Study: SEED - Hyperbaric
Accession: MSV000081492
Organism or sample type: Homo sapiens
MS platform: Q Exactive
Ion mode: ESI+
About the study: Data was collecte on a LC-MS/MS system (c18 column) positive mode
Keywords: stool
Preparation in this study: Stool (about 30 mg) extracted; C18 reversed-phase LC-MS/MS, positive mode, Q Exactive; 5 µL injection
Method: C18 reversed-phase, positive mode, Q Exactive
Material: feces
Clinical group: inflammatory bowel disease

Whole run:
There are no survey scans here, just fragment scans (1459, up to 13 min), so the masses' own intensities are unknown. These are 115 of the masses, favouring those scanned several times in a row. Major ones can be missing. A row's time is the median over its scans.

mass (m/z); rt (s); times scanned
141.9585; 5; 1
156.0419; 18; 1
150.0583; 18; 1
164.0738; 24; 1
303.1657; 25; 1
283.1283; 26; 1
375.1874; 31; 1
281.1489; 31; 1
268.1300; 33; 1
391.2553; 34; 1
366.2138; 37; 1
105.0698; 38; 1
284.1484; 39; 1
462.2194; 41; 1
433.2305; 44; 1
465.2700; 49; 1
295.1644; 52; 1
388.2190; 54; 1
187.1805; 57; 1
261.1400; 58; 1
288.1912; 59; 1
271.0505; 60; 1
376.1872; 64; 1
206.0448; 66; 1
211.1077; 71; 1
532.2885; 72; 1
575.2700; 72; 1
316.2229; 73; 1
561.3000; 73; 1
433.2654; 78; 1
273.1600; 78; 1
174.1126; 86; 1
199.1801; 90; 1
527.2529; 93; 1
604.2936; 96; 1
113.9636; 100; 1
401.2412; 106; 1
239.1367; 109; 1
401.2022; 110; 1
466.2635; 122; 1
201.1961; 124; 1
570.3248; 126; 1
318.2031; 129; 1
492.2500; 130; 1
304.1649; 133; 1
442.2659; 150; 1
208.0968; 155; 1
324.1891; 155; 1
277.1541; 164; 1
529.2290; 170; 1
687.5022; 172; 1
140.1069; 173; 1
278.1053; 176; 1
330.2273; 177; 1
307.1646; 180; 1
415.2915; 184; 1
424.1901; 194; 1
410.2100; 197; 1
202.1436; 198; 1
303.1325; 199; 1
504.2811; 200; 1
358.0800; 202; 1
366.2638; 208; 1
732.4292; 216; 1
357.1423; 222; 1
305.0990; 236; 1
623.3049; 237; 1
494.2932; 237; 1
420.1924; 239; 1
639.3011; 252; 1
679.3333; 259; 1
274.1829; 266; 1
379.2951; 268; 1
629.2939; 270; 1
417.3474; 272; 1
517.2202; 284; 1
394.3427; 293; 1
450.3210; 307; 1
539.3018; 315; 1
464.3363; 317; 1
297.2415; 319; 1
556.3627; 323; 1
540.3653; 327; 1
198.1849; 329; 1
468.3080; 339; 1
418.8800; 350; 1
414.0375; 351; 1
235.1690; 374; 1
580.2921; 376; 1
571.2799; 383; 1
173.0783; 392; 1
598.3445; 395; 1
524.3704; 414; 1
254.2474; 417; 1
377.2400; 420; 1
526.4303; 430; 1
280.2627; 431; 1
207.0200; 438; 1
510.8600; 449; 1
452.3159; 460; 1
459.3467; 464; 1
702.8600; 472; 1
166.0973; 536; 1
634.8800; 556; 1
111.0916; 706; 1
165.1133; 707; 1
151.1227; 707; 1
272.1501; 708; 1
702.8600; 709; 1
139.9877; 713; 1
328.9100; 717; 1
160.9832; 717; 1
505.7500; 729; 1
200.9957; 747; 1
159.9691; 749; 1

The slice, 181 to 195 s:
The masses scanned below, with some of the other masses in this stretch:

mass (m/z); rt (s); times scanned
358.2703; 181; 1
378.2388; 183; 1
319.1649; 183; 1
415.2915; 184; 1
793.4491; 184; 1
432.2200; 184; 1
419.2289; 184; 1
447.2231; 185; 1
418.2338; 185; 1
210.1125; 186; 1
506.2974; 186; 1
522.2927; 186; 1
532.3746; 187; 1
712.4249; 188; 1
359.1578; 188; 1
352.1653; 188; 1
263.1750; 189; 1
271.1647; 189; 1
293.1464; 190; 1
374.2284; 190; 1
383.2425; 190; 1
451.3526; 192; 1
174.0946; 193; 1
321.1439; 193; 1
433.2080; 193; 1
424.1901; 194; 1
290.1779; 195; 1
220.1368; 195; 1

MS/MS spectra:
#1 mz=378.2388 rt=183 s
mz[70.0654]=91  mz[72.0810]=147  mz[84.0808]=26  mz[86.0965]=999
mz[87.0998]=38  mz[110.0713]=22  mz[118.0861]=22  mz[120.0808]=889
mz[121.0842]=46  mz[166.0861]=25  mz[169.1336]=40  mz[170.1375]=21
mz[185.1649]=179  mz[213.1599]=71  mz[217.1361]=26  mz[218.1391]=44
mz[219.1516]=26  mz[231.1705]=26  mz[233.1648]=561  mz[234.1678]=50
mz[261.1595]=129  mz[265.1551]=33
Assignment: C20H32N3O4+; most likely C20H31N3O4 as [M+H]+. No structure assigned.
Assigned peaks:
261.1595: C15H21N2O2+
233.1648: C14H21N2O+
218.1391: C10H20NO4+
213.1599: C11H21N2O2+
185.1649: C10H21N2O+
169.1336: C9H17N2O+
120.0808: C8H10N+
86.0965: C5H12N+
72.0810: C4H10N+
70.0654: C4H8N+
Chance of each structure for C20H31N3O4 [M+H]+:
Ile-Phe-Val, CCC(C)C(N)C(=O)NC(Cc1ccccc1)C(=O)NC(C(=O)O)C(C)C 0.23
Leu-Phe-Val, CC(C)CC(N)C(=O)NC(Cc1ccccc1)C(=O)NC(C(=O)O)C(C)C 0.05
Leu-Val-Phe, CC(C)CC(N)C(=O)NC(C(=O)NC(Cc1ccccc1)C(=O)O)C(C)C 0.04
something else 0.68

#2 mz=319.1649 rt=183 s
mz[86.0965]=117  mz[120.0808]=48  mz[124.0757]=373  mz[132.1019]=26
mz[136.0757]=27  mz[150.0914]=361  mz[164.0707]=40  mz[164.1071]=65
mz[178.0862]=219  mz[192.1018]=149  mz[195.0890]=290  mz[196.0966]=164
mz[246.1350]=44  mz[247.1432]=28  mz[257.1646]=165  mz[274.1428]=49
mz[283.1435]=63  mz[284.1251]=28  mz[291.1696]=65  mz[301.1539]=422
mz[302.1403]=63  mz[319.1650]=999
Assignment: Composition C17H23N2O4+; not identified further.
Assigned peaks:
319.1650: C17H23N2O4+ precursor
301.1539: C17H21N2O3+ loss of H2O
291.1696: C16H23N2O3+ loss of CO
283.1435: C17H19N2O2+ loss of 2 H2O
274.1428: C16H20NO3+ loss of CH3NO
257.1646: C16H21N2O+ loss of CH2O3
247.1432: C14H19N2O2+ loss of C3H4O2
196.0966: C10H14NO3+
195.0890: C10H13NO3+•
192.1018: C11H14NO2+
178.0862: C10H12NO2+
164.1071: C10H14NO+
164.0707: C9H10NO2+
150.0914: C9H12NO+
136.0757: C8H10NO+
132.1019: C6H14NO2+
124.0757: C7H10NO+
120.0808: C8H10N+
86.0965: C5H12N+

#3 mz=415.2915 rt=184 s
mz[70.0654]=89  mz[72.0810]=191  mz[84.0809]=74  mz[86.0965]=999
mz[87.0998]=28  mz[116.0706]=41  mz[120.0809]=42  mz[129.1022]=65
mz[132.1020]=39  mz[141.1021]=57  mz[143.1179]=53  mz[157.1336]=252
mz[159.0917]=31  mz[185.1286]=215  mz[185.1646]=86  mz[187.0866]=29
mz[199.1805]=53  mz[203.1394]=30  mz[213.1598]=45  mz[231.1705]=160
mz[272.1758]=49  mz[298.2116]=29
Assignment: C20H39N4O5+; most likely C20H38N4O5 as [M+H]+. No structure assigned. Likely class: Polypeptides.
Assigned peaks:
231.1705: C11H23N2O3+
213.1598: C11H21N2O2+
199.1805: C11H23N2O+
185.1646: C10H21N2O+
185.1286: C9H17N2O2+
157.1336: C8H17N2O+
143.1179: C7H15N2O+
141.1021: C7H13N2O+
129.1022: C6H13N2O+
120.0809: C8H10N+
116.0706: C5H10NO2+
86.0965: C5H12N+
84.0809: C5H10N+
72.0810: C4H10N+
70.0654: C4H8N+
Chance of each structure for C20H38N4O5 [M+H]+:
CCC(C)C(NC(=O)C(NC(=O)C(NC(=O)C(C)N)C(C)CC)C(C)C)C(=O)O (in silico) 0.07
CCC(C)C(NC(=O)C(C)N)C(=O)NC(C(=O)NC(CC(C)C)C(=O)O)C(C)C (in silico) 0.03
something else 0.90

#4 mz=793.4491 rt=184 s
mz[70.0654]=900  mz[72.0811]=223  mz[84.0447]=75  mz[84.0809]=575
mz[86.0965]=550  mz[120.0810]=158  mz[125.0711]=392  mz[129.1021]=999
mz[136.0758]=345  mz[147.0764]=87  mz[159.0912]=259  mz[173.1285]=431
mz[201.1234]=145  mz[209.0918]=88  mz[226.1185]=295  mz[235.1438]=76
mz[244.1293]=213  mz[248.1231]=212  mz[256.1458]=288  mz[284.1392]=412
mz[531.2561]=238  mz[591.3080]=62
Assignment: By mass alone: 173.1285 C8H17N2O2+, 159.0912 C10H11N2+, 147.0764 C5H11N2O3+, 136.0758 C8H10NO+, 129.1021 C6H13N2O+, 125.0711 C6H9N2O+, 120.0810 C8H10N+, 86.0965 C5H12N+, 84.0809 C5H10N+, 84.0447 C4H6NO+, 72.0811 C4H10N+, 70.0654 C4H8N+. Commonly read as 159.0912 (tryptophan immonium), 136.0758 (tyrosine immonium), 120.0810 (phenylalanine immonium), though other structures fit. No formula scored well. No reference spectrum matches.

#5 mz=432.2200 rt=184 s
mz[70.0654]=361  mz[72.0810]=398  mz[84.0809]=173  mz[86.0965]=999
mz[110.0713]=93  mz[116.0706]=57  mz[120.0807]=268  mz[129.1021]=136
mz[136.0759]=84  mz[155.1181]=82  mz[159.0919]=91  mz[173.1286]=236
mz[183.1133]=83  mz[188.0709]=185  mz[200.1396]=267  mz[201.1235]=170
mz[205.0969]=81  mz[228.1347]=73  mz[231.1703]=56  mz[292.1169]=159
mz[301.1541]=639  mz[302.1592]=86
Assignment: By mass alone: 173.1286 C8H17N2O2+, 159.0919 C10H11N2+, 155.1181 C8H15N2O+, 136.0759 C8H10NO+, 129.1021 C6H13N2O+, 120.0807 C8H10N+, 116.0706 C5H10NO2+, 110.0713 C5H8N3+, 86.0965 C5H12N+, 84.0809 C5H10N+, 72.0810 C4H10N+, 70.0654 C4H8N+. Commonly read as 120.0807 (phenylalanine immonium), 86.0965 (leucine or isoleucine immonium), 84.0809 (lysine or pipecolate immonium), though other structures fit. No formula scored well. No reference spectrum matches.

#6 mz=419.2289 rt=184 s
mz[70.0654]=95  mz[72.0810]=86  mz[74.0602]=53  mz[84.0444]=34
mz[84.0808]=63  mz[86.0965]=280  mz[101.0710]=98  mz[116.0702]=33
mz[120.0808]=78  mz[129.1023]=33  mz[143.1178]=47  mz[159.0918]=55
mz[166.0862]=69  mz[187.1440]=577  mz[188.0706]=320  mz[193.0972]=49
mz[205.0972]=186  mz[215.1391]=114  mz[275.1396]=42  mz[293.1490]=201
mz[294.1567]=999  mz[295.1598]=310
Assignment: Tentatively CCC(C)C(NC(=O)C(N)C(C)O)C(=O)NC(Cc1c[nH]c2ccccc12)C(=O)O or a related isomer (C21H30N4O5, [M+H]+).
Assigned peaks:
294.1567: C15H22N2O4+•
293.1490: C15H21N2O4+
275.1396: C15H19N2O3+
215.1391: C10H19N2O3+
205.0972: C11H13N2O2+
193.0972: C10H13N2O2+
188.0706: C11H10NO2+
187.1440: C9H19N2O2+
166.0862: C9H12NO2+
159.0918: C10H11N2+
143.1178: C7H15N2O+
120.0808: C8H10N+
101.0710: C4H9N2O+
86.0965: C5H12N+
84.0808: C5H10N+
74.0602: C3H8NO+
72.0810: C4H10N+
70.0654: C4H8N+
Chance of each structure for C21H30N4O5 [M+H]+:
CCC(C)C(NC(=O)C(N)C(C)O)C(=O)NC(Cc1c[nH]c2ccccc12)C(=O)O 0.20
CC(C)CC(NC(=O)C(N)C(C)O)C(=O)NC(Cc1c[nH]c2ccccc12)C(=O)O 0.13
something else 0.67

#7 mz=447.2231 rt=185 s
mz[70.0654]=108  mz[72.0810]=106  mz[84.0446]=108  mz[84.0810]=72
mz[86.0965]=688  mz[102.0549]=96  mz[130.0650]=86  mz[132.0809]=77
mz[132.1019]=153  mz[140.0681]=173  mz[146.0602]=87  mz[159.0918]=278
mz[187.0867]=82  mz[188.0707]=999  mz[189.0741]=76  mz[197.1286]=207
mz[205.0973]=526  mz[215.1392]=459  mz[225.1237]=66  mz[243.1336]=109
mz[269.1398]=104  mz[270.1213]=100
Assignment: Tentatively CCC(C)C(NC(=O)C(N)CCC(=O)O)C(=O)NC(Cc1c[nH]c2ccccc12)C(=O)O or a related isomer (C22H30N4O6, [M+H]+). Likely class: Polypeptides.
Assigned peaks:
270.1213: C12H18N2O5+•
269.1398: C15H17N4O+
243.1336: C11H19N2O4+
225.1237: C11H17N2O3+
215.1392: C10H19N2O3+
205.0973: C11H13N2O2+
197.1286: C10H17N2O2+
188.0707: C11H10NO2+
187.0867: C11H11N2O+
159.0918: C10H11N2+
146.0602: C9H8NO+
132.1019: C6H14NO2+
132.0809: C9H10N+
130.0650: C9H8N+
102.0549: C4H8NO2+
86.0965: C5H12N+
84.0810: C5H10N+
84.0446: C4H6NO+
72.0810: C4H10N+
70.0654: C4H8N+

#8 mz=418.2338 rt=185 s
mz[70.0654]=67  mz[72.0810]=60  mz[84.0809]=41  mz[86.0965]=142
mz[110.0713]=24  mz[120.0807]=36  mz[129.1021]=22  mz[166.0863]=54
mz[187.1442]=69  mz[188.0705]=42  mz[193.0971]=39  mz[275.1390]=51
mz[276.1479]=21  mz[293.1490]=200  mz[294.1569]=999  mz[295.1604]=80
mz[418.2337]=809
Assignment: By mass alone: 86.0965 C5H12N+, 72.0810 C4H10N+, 70.0654 C4H8N+. Formula candidates: C22H32N3O5+, score 0.13. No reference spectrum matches.

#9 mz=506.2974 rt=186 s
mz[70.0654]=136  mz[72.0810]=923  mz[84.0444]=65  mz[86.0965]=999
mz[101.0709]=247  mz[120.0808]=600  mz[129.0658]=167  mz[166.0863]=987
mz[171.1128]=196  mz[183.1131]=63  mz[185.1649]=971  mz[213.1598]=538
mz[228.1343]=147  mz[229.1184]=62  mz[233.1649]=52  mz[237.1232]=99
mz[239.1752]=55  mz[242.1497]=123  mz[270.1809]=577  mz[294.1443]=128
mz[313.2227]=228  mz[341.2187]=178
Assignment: C25H40N5O6+; most likely C25H39N5O6 as [M+H]+. No structure assigned. Likely class: Polypeptides.
Assigned peaks:
341.2187: C16H29N4O4+
313.2227: C15H29N4O3+
294.1443: C14H20N3O4+
270.1809: C13H24N3O3+
242.1497: C11H20N3O3+
239.1752: C13H23N2O2+
237.1232: C12H17N2O3+
233.1649: C14H21N2O+
229.1184: C10H17N2O4+
228.1343: C10H18N3O3+
213.1598: C11H21N2O2+
185.1649: C10H21N2O+
183.1131: C9H15N2O2+
171.1128: C8H15N2O2+
166.0863: C9H12NO2+
129.0658: C5H9N2O2+
120.0808: C8H10N+
101.0709: C4H9N2O+
86.0965: C5H12N+
84.0444: C4H6NO+
72.0810: C4H10N+
70.0654: C4H8N+

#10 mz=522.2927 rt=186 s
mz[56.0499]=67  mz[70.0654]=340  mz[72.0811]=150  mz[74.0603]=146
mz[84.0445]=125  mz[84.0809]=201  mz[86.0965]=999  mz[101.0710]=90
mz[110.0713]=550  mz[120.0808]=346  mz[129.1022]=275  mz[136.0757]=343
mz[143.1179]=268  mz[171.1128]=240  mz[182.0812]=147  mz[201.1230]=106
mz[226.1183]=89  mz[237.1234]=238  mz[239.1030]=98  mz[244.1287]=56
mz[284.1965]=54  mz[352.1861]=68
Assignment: Tentative composition C25H40N5O7+.
Assigned peaks:
352.1861: C17H26N3O5+
284.1965: C14H26N3O3+
244.1287: C10H18N3O4+
239.1030: C11H15N2O4+
237.1234: C12H17N2O3+
226.1183: C10H16N3O3+
201.1230: C9H17N2O3+
182.0812: C9H12NO3+
171.1128: C8H15N2O2+
143.1179: C7H15N2O+
136.0757: C8H10NO+
129.1022: C6H13N2O+
120.0808: C8H10N+
110.0713: C5H8N3+
101.0710: C4H9N2O+
86.0965: C5H12N+
84.0809: C5H10N+
84.0445: C4H6NO+
74.0603: C3H8NO+
72.0811: C4H10N+
70.0654: C4H8N+
56.0499: C3H6N+

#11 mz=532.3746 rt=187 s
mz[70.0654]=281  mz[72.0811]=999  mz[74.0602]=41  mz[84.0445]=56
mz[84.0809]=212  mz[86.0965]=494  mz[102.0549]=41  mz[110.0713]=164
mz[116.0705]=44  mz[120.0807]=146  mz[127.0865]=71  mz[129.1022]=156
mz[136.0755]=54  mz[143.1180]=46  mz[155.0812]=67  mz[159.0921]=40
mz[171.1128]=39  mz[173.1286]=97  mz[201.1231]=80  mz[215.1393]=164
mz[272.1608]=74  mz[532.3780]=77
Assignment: Tentative composition C30H50N3O5+.
Assigned peaks:
532.3780: C30H50N3O5+ precursor
272.1608: C12H22N3O4+
215.1393: C10H19N2O3+
201.1231: C9H17N2O3+
173.1286: C8H17N2O2+
159.0921: C10H11N2+
155.0812: C7H11N2O2+
143.1180: C7H15N2O+
136.0755: C8H10NO+
129.1022: C6H13N2O+
127.0865: C6H11N2O+
120.0807: C8H10N+
116.0705: C5H10NO2+
110.0713: C5H8N3+
102.0549: C4H8NO2+
86.0965: C5H12N+
84.0809: C5H10N+
84.0445: C4H6NO+
74.0602: C3H8NO+
72.0811: C4H10N+
70.0654: C4H8N+

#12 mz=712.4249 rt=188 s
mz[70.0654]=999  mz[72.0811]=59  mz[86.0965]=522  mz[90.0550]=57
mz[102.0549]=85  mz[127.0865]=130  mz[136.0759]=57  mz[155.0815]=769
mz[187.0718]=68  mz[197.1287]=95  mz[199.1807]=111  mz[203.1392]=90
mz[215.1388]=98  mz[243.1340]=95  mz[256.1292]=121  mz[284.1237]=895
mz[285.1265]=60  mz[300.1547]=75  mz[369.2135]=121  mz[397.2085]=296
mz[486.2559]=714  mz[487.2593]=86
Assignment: C33H58N7O10+; most likely C33H57N7O10 as [M+H]+. No structure assigned.
Assigned peaks:
486.2559: C21H36N5O8+
397.2085: C18H29N4O6+
369.2135: C17H29N4O5+
300.1547: C13H22N3O5+
284.1237: C12H18N3O5+
256.1292: C11H18N3O4+
243.1340: C11H19N2O4+
215.1388: C10H19N2O3+
203.1392: C9H19N2O3+
199.1807: C11H23N2O+
197.1287: C10H17N2O2+
155.0815: C7H11N2O2+
136.0759: C8H10NO+
127.0865: C6H11N2O+
102.0549: C4H8NO2+
90.0550: C3H8NO2+
86.0965: C5H12N+
72.0811: C4H10N+
70.0654: C4H8N+

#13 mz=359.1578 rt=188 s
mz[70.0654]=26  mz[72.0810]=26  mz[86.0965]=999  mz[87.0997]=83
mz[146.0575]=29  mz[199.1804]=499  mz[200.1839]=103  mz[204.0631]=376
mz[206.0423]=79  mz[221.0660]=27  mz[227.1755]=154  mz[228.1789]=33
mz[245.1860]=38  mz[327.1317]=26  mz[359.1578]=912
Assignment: C17H24N2NaO5+; most likely C17H24N2O5 as [M+Na]+. No structure assigned.
Assigned peaks:
359.1578: C17H24N2NaO5+ precursor
206.0423: C8H9NNaO4+
204.0631: C9H11NNaO3+
86.0965: C5H12N+

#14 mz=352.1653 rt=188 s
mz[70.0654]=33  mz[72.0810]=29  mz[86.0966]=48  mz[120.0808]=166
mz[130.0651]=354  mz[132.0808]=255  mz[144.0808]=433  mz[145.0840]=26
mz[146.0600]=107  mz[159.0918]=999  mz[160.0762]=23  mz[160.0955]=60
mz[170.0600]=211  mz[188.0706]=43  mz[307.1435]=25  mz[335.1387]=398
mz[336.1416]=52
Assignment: Neutral formula C20H21N3O3 ([M+H]+); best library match Trp-Phe, SMILES C(c1c[nH]c2ccccc12)C(N)C(=O)NC(Cc1ccccc1)C(=O)O. Class: Organic acids and derivatives > Carboxylic acids and derivatives.
Assigned peaks:
335.1387: C20H19N2O3+ loss of NH3
307.1435: C19H19N2O2+ loss of CH3NO
188.0706: C11H10NO2+
170.0600: C11H8NO+
160.0762: C10H10NO+
159.0918: C10H11N2+ tryptophan immonium
146.0600: C9H8NO+
144.0808: C10H10N+
132.0808: C9H10N+ (piece *Cc1c[nH]c2ccccc12)
130.0651: C9H8N+ indolylmethyl (quinolinium)
120.0808: C8H10N+ phenylalanine immonium

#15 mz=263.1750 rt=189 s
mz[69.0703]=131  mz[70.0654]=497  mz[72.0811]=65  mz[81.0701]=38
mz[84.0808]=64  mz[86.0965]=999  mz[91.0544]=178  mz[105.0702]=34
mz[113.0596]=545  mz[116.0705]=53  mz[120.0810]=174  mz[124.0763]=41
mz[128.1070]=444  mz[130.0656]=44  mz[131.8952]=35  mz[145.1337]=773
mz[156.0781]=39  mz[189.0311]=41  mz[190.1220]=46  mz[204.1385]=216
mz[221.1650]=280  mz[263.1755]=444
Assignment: [M+H]+ of C15H22N2O2, probably N1-acetyl-N7-phenylacetyl cadaverine, CC(=O)NCCCCCNC(=O)Cc1ccccc1. Likely class: Benzene and substituted derivatives.
Assigned peaks:
263.1755: C15H23N2O2+ precursor
221.1650: C13H21N2O+ loss of C2H2O
204.1385: C13H18NO+ (piece *CCCCCNC(=O)Cc1ccccc1)
190.1220: C12H16NO+ (piece *CCCCNC(=O)Cc1ccccc1)
145.1337: C7H17N2O+ (piece *NCCCCCNC(C)=O)
130.0656: C9H8N+
128.1070: C7H14NO+ (piece *CCCCCNC(C)=O)
124.0763: C7H10NO+
120.0810: C8H10N+
116.0705: C5H10NO2+
113.0596: C6H9O2+
91.0544: C7H7+ benzyl/tropylium
86.0965: C5H12N+
84.0808: C5H10N+
72.0811: C4H10N+
70.0654: C4H8N+
69.0703: C5H9+
Chance of each structure for C15H22N2O2 [M+H]+:
N1-acetyl-N7-phenylacetyl cadaverine, CC(=O)NCCCCCNC(=O)Cc1ccccc1 0.72
something else 0.28

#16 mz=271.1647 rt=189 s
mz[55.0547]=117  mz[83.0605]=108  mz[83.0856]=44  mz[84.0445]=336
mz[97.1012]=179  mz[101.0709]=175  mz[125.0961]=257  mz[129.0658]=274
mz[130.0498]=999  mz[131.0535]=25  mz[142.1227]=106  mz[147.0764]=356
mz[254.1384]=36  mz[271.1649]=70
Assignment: C13H23N2O4+; most likely C13H22N2O4 as [M+H]+. No structure assigned. Likely class: Carboxylic acids and derivatives.
Assigned peaks:
271.1649: C13H23N2O4+ precursor
147.0764: C5H11N2O3+
142.1227: C8H16NO+
130.0498: C5H8NO3+
129.0658: C5H9N2O2+
125.0961: C8H13O+
101.0709: C4H9N2O+
97.1012: C7H13+
84.0445: C4H6NO+
83.0856: C6H11+
83.0605: C4H7N2+
55.0547: C4H7+

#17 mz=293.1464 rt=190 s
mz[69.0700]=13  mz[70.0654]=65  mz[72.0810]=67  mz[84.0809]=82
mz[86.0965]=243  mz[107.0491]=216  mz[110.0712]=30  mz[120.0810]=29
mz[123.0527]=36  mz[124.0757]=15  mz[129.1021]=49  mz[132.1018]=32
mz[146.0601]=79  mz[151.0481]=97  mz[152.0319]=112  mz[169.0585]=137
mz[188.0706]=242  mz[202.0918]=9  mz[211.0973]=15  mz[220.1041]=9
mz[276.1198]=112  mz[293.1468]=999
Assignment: Comes out with scan 16, and the two masses fit one molecule, C13H22N2O4, as [M+H]+ there and [M+Na]+ here. The ion is then C13H22N2NaO4+.
Assigned peaks:
293.1468: C13H22N2NaO4+ precursor
276.1198: C13H19NNaO4+ loss of NH3
211.0973: C11H15O4+ loss of C2H7N2Na
188.0706: C11H10NO2+
169.0585: C5H10N2NaO3+
152.0319: C5H7NNaO3+
151.0481: C5H8N2NaO2+
146.0601: C9H8NO+
132.1018: C6H14NO2+
129.1021: C6H13N2O+
124.0757: C7H10NO+
123.0527: C4H8N2NaO+
120.0810: C8H10N+
107.0491: C7H7O+
86.0965: C5H12N+
84.0809: C5H10N+
72.0810: C4H10N+
70.0654: C4H8N+
69.0700: C5H9+

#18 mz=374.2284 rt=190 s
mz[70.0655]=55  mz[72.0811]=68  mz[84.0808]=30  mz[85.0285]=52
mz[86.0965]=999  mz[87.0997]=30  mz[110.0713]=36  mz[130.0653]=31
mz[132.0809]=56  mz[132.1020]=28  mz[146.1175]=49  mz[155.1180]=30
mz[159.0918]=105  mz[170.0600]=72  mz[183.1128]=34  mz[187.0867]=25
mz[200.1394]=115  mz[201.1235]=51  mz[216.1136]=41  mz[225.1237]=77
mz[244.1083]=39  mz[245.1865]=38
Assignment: Tentative composition C17H32N3O6+.
Assigned peaks:
225.1237: C11H17N2O3+
201.1235: C9H17N2O3+
200.1394: C9H18N3O2+
170.0600: C11H8NO+
159.0918: C10H11N2+
146.1175: C7H16NO2+
132.0809: C9H10N+
86.0965: C5H12N+
85.0285: C4H5O2+
72.0811: C4H10N+
70.0655: C4H8N+
Chance of each structure for C17H31N3O6 [M+H]+:
Ile-Glu-Ile, CCC(C)C(N)C(=O)NC(CCC(=O)O)C(=O)NC(C(=O)O)C(C)CC 0.16
Leu-Glu-Ile, CCC(C)C(NC(=O)C(CCC(=O)O)NC(=O)C(N)CC(C)C)C(=O)O 0.07
Leu-Leu-Glu, CC(C)CC(N)C(=O)NC(CC(C)C)C(=O)NC(CCC(=O)O)C(=O)O 0.04
Leu-Glu-Leu, CC(C)CC(N)C(=O)NC(CCC(=O)O)C(=O)NC(CC(C)C)C(=O)O 0.04
Ile-Glu-Leu, CCC(C)C(N)C(=O)NC(CCC(=O)O)C(=O)NC(CC(C)C)C(=O)O 0.03
something else 0.66

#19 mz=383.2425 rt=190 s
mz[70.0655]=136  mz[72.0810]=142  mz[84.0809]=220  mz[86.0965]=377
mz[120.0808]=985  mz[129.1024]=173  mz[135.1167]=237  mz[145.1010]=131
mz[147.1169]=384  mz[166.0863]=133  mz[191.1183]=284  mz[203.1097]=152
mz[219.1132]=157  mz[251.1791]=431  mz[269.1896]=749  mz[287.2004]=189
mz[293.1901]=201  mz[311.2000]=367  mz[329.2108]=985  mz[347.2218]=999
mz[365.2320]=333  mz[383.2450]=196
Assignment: Losses from the precursor: H2O to 365.2320, 2 H2O to 347.2218, 3 H2O to 329.2108. By mass alone: 147.1169 C11H15+, 145.1010 C11H13+, 135.1167 C10H15+, 129.1024 C6H13N2O+, 120.0808 C8H10N+, 86.0965 C5H12N+, 84.0809 C5H10N+, 72.0810 C4H10N+, 70.0655 C4H8N+. Commonly read as 120.0808 (phenylalanine immonium), 86.0965 (leucine or isoleucine immonium), 84.0809 (lysine or pipecolate immonium), though other structures fit. No formula scored well. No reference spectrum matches.

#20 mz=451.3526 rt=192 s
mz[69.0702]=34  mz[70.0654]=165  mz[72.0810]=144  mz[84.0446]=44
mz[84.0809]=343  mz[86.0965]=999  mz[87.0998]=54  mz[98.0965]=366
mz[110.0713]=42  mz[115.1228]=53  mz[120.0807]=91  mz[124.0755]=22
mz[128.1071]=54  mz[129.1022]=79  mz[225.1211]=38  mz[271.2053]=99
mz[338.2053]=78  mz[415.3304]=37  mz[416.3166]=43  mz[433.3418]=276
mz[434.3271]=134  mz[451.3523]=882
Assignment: Tentative composition C26H47N2O4+.
Assigned peaks:
451.3523: C26H47N2O4+ precursor
434.3271: C26H44NO4+ loss of NH3
433.3418: C26H45N2O3+ loss of H2O
416.3166: C26H42NO3+ loss of H2O + NH3
129.1022: C6H13N2O+
128.1071: C7H14NO+
120.0807: C8H10N+
115.1228: C6H15N2+
98.0965: C6H12N+
86.0965: C5H12N+
84.0809: C5H10N+
84.0446: C4H6NO+
72.0810: C4H10N+
70.0654: C4H8N+

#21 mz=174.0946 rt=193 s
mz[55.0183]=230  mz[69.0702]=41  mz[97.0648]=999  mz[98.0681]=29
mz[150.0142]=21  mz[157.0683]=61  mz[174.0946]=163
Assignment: Composition C8H16NOS+; not identified further.
Assigned peaks:
174.0946: C8H16NOS+ precursor
157.0683: C8H13OS+ loss of NH3
97.0648: C6H9O+ loss of C2H7NS
69.0702: C5H9+
55.0183: C3H3O+

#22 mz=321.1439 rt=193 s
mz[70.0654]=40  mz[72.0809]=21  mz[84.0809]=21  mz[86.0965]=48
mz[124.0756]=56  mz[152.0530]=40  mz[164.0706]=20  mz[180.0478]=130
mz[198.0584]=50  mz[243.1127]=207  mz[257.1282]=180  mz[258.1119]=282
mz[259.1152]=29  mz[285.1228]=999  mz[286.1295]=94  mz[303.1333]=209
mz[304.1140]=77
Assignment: C16H21N2O5+; most likely C16H20N2O5 as [M+H]+. No structure assigned.
Assigned peaks:
303.1333: C16H19N2O4+ loss of H2O
285.1228: C16H17N2O3+ loss of 2 H2O
258.1119: C15H16NO3+ loss of CH5NO2
257.1282: C15H17N2O2+ loss of CH2O2 + H2O
243.1127: C14H15N2O2+ loss of C2H6O3
124.0756: C7H10NO+
86.0965: C5H12N+
70.0654: C4H8N+

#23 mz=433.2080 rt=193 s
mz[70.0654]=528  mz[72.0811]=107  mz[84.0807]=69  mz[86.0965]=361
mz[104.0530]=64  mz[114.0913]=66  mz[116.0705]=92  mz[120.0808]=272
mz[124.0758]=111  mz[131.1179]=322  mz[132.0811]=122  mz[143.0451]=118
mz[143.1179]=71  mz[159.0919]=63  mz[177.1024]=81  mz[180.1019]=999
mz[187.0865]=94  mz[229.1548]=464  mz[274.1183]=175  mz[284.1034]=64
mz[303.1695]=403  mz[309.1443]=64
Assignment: Formula candidates: C21H29N4O6+, score 0.54. The first would be C21H28N4O6 as [M+H]+. Assuming C21H29N4O6+: fragment formulas: 309.1443 C15H21N2O5+, 303.1695 C17H23N2O3+, 284.1034 C15H14N3O3+, 274.1183 C14H16N3O3+, 229.1548 C11H21N2O3+, 187.0865 C11H11N2O+, 180.1019 C10H14NO2+, 177.1024 C10H13N2O+, 159.0919 C10H11N2+, 143.1179 C7H15N2O+, 143.0451 C5H7N2O3+, 132.0811 C9H10N+, 131.1179 C6H15N2O+, 124.0758 C7H10NO+, 120.0808 C8H10N+, 116.0705 C5H10NO2+, 114.0913 C6H12NO+, 86.0965 C5H12N+, 84.0807 C5H10N+, 72.0811 C4H10N+, 70.0654 C4H8N+. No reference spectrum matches.

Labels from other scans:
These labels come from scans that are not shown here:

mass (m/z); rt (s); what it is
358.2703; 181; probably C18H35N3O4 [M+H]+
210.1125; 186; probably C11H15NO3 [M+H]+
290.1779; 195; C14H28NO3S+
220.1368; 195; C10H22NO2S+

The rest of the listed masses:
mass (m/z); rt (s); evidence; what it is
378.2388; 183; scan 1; probably C20H31N3O4 [M+H]+
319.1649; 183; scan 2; C17H23N2O4+
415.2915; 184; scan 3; probably C20H38N4O5 [M+H]+
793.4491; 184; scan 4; unlabelled
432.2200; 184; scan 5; unlabelled
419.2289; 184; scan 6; tentatively CCC(C)C(NC(=O)C(N)C(C)O)C(=O)NC(Cc1c[nH]c2ccccc12)C(=O)O or an isomer, C21H30N4O5 [M+H]+
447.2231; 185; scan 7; tentatively CCC(C)C(NC(=O)C(N)CCC(=O)O)C(=O)NC(Cc1c[nH]c2ccccc12)C(=O)O or an isomer, C22H30N4O6 [M+H]+
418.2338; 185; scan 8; unlabelled
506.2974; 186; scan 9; probably C25H39N5O6 [M+H]+
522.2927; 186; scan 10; tentatively C25H40N5O7+
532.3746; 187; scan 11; tentatively C30H50N3O5+
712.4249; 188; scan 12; probably C33H57N7O10 [M+H]+
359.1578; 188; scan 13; probably C17H24N2O5 [M+Na]+
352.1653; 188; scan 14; putatively Trp-Phe, C20H21N3O3 [M+H]+
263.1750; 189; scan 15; likely N1-acetyl-N7-phenylacetyl cadaverine, C15H22N2O2 [M+H]+
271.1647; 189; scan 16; probably C13H22N2O4 [M+H]+
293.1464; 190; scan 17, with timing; probably [M+Na]+ of the molecule that gives 271.1647 (C13H22N2O4)
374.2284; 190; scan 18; tentatively C17H32N3O6+
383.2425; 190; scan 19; unlabelled
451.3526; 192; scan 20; tentatively C26H47N2O4+
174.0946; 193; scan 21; C8H16NOS+
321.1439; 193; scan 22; probably C16H20N2O5 [M+H]+
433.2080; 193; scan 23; unlabelled
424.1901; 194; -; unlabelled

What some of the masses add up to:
- At 189 s, 2 masses probably come from one molecule, C13H22N2O4: 271.1647 [M+H]+ and 293.1464 [M+Na]+.